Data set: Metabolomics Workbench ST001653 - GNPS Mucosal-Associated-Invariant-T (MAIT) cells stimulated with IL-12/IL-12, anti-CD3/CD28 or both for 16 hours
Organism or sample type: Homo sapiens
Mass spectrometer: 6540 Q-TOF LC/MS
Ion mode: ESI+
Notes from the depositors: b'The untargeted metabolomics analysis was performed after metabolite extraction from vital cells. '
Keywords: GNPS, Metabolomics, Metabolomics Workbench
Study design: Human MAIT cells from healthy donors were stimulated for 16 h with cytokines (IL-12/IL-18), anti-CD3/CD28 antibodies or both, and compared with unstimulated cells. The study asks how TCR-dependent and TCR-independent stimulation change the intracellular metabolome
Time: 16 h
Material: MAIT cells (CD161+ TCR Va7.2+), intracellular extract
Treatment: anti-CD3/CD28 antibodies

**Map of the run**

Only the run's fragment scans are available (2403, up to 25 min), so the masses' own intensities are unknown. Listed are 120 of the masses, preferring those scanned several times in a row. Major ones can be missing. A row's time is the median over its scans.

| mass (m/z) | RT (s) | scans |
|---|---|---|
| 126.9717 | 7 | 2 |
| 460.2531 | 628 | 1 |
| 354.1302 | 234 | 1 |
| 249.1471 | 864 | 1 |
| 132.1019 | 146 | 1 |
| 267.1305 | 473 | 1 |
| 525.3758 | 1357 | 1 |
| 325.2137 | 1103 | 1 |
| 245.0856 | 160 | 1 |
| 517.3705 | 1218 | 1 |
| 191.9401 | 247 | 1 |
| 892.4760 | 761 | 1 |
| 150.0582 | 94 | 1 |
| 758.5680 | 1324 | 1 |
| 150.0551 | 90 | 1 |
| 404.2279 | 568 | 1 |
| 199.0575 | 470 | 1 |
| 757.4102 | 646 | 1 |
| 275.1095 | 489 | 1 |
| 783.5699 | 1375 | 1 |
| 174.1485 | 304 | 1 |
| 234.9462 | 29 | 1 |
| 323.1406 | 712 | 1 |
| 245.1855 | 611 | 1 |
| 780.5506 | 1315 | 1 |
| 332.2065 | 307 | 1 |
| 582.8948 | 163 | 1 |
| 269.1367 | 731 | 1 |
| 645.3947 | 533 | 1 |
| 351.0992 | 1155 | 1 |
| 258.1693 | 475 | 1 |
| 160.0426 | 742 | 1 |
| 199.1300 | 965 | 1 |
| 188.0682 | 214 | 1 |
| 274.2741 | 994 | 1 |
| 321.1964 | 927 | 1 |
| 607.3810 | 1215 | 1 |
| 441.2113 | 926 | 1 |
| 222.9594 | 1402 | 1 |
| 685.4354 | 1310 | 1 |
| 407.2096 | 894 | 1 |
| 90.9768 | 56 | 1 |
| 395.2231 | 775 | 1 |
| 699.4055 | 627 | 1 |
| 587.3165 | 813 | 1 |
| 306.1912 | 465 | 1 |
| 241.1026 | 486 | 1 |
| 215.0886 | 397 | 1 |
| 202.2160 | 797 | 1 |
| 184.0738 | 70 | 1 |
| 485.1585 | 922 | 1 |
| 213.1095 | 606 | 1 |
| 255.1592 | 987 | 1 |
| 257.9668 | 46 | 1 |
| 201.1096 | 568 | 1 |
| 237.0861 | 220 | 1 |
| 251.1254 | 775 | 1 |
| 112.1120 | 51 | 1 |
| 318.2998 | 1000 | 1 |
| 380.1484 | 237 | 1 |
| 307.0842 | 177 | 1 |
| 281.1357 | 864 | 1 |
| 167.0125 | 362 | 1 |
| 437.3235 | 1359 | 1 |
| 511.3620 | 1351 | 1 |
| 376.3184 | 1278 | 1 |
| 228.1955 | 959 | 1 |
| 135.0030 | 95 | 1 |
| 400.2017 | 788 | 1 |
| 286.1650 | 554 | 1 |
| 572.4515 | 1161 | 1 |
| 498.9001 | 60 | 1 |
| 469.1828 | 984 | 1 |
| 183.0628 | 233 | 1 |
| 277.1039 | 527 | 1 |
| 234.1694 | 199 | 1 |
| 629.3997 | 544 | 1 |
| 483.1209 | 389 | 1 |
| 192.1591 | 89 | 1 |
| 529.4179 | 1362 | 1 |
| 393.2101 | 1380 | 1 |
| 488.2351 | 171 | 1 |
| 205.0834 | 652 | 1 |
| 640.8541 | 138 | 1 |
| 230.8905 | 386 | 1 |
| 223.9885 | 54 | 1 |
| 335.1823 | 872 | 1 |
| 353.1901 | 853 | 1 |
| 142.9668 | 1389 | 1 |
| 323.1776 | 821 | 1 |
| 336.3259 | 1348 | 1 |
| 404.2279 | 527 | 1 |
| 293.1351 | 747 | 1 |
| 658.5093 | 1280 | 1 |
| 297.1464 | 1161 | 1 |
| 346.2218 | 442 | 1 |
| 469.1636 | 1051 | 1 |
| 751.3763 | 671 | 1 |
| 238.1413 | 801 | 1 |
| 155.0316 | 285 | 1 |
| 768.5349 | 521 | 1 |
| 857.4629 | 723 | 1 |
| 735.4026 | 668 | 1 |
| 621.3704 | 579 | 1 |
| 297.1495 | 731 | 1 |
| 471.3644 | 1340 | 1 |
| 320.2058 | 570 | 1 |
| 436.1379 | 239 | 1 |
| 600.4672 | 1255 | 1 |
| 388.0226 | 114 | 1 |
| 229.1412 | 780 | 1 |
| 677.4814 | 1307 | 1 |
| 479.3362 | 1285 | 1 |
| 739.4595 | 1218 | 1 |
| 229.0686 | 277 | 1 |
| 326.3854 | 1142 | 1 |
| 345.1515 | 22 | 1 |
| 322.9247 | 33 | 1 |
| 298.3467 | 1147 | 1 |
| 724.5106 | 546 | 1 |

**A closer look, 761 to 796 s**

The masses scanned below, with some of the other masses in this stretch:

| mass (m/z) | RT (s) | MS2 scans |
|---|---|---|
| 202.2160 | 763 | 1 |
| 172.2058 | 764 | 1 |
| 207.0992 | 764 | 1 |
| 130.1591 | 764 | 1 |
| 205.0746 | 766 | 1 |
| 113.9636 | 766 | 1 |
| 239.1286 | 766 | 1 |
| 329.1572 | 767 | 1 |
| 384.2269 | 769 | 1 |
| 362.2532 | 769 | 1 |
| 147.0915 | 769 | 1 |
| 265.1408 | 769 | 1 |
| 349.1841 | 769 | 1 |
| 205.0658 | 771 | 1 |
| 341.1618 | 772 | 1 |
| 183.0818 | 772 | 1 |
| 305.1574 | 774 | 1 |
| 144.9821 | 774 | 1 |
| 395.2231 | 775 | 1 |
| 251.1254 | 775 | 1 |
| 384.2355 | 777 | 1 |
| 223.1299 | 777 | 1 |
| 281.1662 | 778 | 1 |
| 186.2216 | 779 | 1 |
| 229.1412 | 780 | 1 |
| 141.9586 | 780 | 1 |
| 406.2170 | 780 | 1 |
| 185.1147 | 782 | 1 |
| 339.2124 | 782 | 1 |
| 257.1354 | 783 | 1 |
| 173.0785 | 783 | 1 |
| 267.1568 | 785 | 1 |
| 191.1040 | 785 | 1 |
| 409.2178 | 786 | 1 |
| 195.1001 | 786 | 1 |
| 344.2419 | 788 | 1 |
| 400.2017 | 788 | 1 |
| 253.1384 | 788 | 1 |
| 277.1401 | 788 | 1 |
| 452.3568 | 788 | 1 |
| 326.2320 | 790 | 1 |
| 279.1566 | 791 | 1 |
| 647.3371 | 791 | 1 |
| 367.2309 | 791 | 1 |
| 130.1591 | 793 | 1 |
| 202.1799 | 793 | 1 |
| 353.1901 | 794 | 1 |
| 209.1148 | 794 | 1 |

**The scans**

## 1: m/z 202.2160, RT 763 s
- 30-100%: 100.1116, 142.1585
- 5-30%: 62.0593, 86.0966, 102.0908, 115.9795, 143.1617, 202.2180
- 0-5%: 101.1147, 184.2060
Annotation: Ion C12H28NO+, likely [M+H]+ of C12H27NO; structure open. Estimated probability 0.92.
Chance of each structure for C12H27NO [M+H]+: 4-(dibutylamino)butan-2-ol, CCCCN(CCCC)CCC(C)O (in silico), p=11%; other, p=89%
Assigned peaks: 62.0593 = C2H8NO+; 86.0966 = C5H12N+; 100.1116 = C6H14N+; 102.0908 = C5H12NO+; 142.1585 = C9H20N+; 184.2060 = C12H26N+; 202.2180 = precursor

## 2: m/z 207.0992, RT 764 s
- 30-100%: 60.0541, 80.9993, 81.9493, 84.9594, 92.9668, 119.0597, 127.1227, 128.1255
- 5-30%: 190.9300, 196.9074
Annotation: Fragments with one fitting formula: 127.1227 C7H15N2+.

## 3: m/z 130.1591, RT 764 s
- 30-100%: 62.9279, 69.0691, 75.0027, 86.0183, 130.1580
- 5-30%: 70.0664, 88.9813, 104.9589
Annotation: Ion formula probably C8H20N+. Some main peaks are unassigned, so the spectrum may be mixed.

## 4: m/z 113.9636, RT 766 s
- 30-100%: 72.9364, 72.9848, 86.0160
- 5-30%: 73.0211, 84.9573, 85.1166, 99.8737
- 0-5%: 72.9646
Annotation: Reads as inorganic or metal-containing ion. Estimated probability 0.80.

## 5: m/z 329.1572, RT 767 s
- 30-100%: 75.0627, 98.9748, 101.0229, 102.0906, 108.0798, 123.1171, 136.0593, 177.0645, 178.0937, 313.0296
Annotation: Fragments with one fitting formula: 123.1171 C9H15+, 101.0229 C4H5O3+.

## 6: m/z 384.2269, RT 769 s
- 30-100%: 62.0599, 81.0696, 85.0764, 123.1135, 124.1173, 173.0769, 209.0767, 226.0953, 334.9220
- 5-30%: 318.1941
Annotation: Fragments with one fitting formula: 85.0764 C4H9N2+, 81.0696 C6H9+, 62.0599 C2H8NO+.

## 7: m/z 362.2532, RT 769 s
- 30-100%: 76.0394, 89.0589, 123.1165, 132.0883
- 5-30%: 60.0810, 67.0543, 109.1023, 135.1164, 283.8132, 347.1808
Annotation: Ion formula probably C18H36NO6+. Estimated probability 0.57.
Assigned peaks: 67.0543 = C5H7+; 89.0589 = C4H9O2+; 123.1165 = C9H15+; 135.1164 = C10H15+

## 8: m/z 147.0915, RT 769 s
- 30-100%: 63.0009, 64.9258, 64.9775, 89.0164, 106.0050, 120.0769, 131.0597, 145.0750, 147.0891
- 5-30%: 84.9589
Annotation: Fragments with one fitting formula: 131.0597 C8H7N2+.

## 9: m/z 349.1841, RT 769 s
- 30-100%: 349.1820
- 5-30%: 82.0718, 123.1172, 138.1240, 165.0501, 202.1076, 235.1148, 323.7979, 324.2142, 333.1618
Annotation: Fragments with one fitting formula: 123.1172 C9H15+.

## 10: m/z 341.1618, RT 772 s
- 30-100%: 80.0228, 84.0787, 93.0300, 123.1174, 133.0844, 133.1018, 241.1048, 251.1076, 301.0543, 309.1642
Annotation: Fragments with one fitting formula: 133.1018 C10H13+, 123.1174 C9H15+.

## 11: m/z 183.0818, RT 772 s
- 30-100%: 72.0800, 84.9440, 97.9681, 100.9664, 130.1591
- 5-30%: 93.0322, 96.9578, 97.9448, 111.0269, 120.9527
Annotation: Unknown.

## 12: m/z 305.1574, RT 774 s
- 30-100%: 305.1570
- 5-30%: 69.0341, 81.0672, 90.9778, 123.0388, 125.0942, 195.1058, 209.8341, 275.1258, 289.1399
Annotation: Precursor loses C6H12O6 to 125.0942. Fragments with one fitting formula: 69.0341 C4H5O+.

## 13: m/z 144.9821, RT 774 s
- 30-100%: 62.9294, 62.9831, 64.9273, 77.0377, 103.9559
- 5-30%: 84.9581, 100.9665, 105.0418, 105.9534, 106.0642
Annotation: Reads as inorganic or metal-containing ion. Estimated probability 0.80.

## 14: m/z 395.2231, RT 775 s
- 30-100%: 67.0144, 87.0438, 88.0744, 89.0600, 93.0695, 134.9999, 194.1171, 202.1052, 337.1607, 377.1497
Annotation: Fragments with one fitting formula: 93.0695 C7H9+, 89.0600 C4H9O2+, 87.0438 C4H7O2+. Commonly read as 89.0600 (polyethylene glycol unit), though other structures fit.

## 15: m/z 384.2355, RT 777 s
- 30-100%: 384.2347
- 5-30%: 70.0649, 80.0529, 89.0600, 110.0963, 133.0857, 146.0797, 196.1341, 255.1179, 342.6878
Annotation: Fragments with one fitting formula: 110.0963 C7H12N+, 89.0600 C4H9O2+, 70.0649 C4H8N+. Commonly read as 89.0600 (polyethylene glycol unit), 70.0649 (proline immonium), though other structures fit.

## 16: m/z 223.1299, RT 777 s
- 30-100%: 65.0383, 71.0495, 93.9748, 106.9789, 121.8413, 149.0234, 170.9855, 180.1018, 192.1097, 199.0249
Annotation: Fragments with one fitting formula: 71.0495 C4H7O+.

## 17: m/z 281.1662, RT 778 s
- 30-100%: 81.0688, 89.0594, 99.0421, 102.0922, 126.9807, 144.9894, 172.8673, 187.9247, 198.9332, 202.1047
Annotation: Fragments with one fitting formula: 102.0922 C5H12NO+.

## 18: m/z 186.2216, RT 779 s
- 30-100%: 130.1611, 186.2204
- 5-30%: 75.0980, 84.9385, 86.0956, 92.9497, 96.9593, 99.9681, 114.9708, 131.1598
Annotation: Composition C12H28N+; not identified further. Some main peaks are unassigned, so the spectrum may be mixed.

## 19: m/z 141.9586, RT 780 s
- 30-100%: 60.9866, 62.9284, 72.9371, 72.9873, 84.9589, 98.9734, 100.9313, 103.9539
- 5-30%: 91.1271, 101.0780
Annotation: Reads as inorganic or metal-containing ion. Estimated probability 0.80.

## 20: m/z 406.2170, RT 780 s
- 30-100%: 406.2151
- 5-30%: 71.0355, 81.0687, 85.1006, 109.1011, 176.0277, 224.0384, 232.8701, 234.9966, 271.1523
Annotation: Fragments with one fitting formula: 109.1011 C8H13+, 85.1006 C6H13+.

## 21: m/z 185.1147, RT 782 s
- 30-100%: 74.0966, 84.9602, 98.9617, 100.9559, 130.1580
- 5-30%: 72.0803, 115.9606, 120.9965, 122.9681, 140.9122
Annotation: Ion formula probably C8H18NaO3+. This ion alone may not settle the call. Some main peaks are unassigned, so the spectrum may be mixed.

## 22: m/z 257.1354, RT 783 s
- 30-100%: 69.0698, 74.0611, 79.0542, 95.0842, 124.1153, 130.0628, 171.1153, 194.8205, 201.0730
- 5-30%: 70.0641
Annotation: Precursor loses C4H8 to 201.0730. Fragments with one fitting formula: 79.0542 C6H7+, 69.0698 C5H9+.

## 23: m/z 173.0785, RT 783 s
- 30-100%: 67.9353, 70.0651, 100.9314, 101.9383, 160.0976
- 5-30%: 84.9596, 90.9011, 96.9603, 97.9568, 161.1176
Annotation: Reads as inorganic or metal-containing ion. This scan alone may not settle the call. Estimated probability 0.78.

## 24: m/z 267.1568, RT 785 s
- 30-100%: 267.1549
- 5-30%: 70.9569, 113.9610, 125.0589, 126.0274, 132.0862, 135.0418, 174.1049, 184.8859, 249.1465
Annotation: Precursor loses H2O to 249.1465.

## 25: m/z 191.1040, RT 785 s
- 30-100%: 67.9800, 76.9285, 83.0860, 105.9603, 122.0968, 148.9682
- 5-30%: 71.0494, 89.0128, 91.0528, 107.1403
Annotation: Ion formula probably C10H16NaO2+. This scan alone may not settle the call. Some main peaks are unassigned, so the spectrum may be mixed.

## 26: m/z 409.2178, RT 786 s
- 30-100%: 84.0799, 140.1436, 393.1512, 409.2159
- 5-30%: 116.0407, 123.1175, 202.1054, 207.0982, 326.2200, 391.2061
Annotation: Precursor loses H2O to 391.2061. Fragments with one fitting formula: 140.1436 C9H18N+, 123.1175 C9H15+, 84.0799 C5H10N+. Commonly read as 84.0799 (lysine or pipecolate immonium), though other structures fit.

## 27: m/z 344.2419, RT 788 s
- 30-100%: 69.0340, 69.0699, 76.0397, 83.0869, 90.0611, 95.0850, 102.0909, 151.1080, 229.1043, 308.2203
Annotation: Ion formula probably C18H34NO5+.

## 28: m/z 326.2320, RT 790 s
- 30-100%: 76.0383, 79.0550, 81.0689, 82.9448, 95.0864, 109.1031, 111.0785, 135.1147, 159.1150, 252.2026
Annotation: Ion formula probably C18H32NO4+. Some main peaks are unassigned, so the spectrum may be mixed.

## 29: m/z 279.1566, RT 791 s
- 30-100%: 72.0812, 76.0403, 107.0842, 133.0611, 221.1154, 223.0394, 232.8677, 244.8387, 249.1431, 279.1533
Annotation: Fragments with one fitting formula: 76.0403 C2H6NO2+, 72.0812 C4H10N+.

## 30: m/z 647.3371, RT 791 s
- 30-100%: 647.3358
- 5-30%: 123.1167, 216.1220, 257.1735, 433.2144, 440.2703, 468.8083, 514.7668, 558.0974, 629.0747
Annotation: Fragments with one fitting formula: 123.1167 C9H15+.

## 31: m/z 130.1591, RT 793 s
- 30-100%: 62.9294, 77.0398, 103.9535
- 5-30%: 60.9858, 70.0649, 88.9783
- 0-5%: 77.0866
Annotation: Ion formula probably C8H20N+. This scan alone may not settle the call. Some main peaks are unassigned, so the spectrum may be mixed.

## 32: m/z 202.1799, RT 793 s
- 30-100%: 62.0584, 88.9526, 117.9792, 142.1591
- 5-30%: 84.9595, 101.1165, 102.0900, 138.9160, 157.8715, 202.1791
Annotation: Composition C11H24NO2+; not identified further. Some main peaks are unassigned, so the spectrum may be mixed.

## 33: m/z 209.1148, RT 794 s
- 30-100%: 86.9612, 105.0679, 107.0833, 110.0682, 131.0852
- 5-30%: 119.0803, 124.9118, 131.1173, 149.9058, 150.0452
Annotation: Ion formula probably C10H18NaO3+. Estimated probability 0.73.
Assigned peaks: 131.0852 = C10H11+

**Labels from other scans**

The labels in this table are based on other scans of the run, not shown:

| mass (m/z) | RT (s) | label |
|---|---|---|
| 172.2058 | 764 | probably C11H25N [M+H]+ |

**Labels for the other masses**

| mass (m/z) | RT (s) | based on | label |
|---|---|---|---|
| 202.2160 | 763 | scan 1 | probably C12H27NO [M+H]+ |
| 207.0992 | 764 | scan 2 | unassigned |
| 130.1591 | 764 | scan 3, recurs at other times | tentatively C8H20N+ (the spectrum may be mixed) (perhaps background, or a peak's tail) |
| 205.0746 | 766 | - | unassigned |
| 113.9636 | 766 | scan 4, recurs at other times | probably an inorganic or metal-containing ion (perhaps background, or a peak's tail) |
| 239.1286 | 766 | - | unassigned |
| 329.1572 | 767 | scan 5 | unassigned |
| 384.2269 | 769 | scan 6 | unassigned |
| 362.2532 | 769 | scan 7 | tentatively C18H36NO6+ |
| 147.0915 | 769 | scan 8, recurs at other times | unassigned (perhaps background, or a peak's tail) |
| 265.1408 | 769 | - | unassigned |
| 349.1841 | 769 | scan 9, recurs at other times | unassigned (perhaps background, or a peak's tail) |
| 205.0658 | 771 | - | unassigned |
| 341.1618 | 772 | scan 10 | unassigned |
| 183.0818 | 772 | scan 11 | unassigned |
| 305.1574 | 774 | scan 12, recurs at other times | unassigned (perhaps background, or a peak's tail) |
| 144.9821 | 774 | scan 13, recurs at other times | probably an inorganic or metal-containing ion (perhaps background, or a peak's tail) |
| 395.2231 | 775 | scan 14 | unassigned |
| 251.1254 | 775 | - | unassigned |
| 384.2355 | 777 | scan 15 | unassigned |
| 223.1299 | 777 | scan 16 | unassigned |
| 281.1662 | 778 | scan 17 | unassigned |
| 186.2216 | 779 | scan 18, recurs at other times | probably C12H28N+ (the spectrum may be mixed) (perhaps background, or a peak's tail) |
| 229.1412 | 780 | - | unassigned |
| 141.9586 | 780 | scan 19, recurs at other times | probably an inorganic or metal-containing ion (perhaps background, or a peak's tail) |
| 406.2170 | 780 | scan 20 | unassigned |
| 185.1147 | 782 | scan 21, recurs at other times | tentatively C8H18NaO3+ (the spectrum may be mixed) (perhaps background, or a peak's tail) |
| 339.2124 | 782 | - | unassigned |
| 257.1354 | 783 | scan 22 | unassigned |
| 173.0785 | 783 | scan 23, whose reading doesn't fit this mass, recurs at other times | unassigned (perhaps background, or a peak's tail) |
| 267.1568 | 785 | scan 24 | unassigned |
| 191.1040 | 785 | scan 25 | tentatively C10H16NaO2+ (the spectrum may be mixed) |
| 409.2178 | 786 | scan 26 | unassigned |
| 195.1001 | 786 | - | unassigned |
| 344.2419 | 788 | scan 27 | tentatively C18H34NO5+ |
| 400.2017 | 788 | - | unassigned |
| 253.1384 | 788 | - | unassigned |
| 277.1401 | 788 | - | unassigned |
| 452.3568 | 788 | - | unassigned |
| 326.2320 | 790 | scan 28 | tentatively C18H32NO4+ (the spectrum may be mixed) |
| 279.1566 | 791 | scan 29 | unassigned |
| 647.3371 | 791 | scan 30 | unassigned |
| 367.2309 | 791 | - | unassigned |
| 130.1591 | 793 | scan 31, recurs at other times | tentatively C8H20N+ (the spectrum may be mixed) (perhaps background, or a peak's tail) |
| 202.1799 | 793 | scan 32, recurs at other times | probably C11H24NO2+ (the spectrum may be mixed) (perhaps background, or a peak's tail) |
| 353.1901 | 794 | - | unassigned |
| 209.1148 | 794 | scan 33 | tentatively C10H18NaO3+ |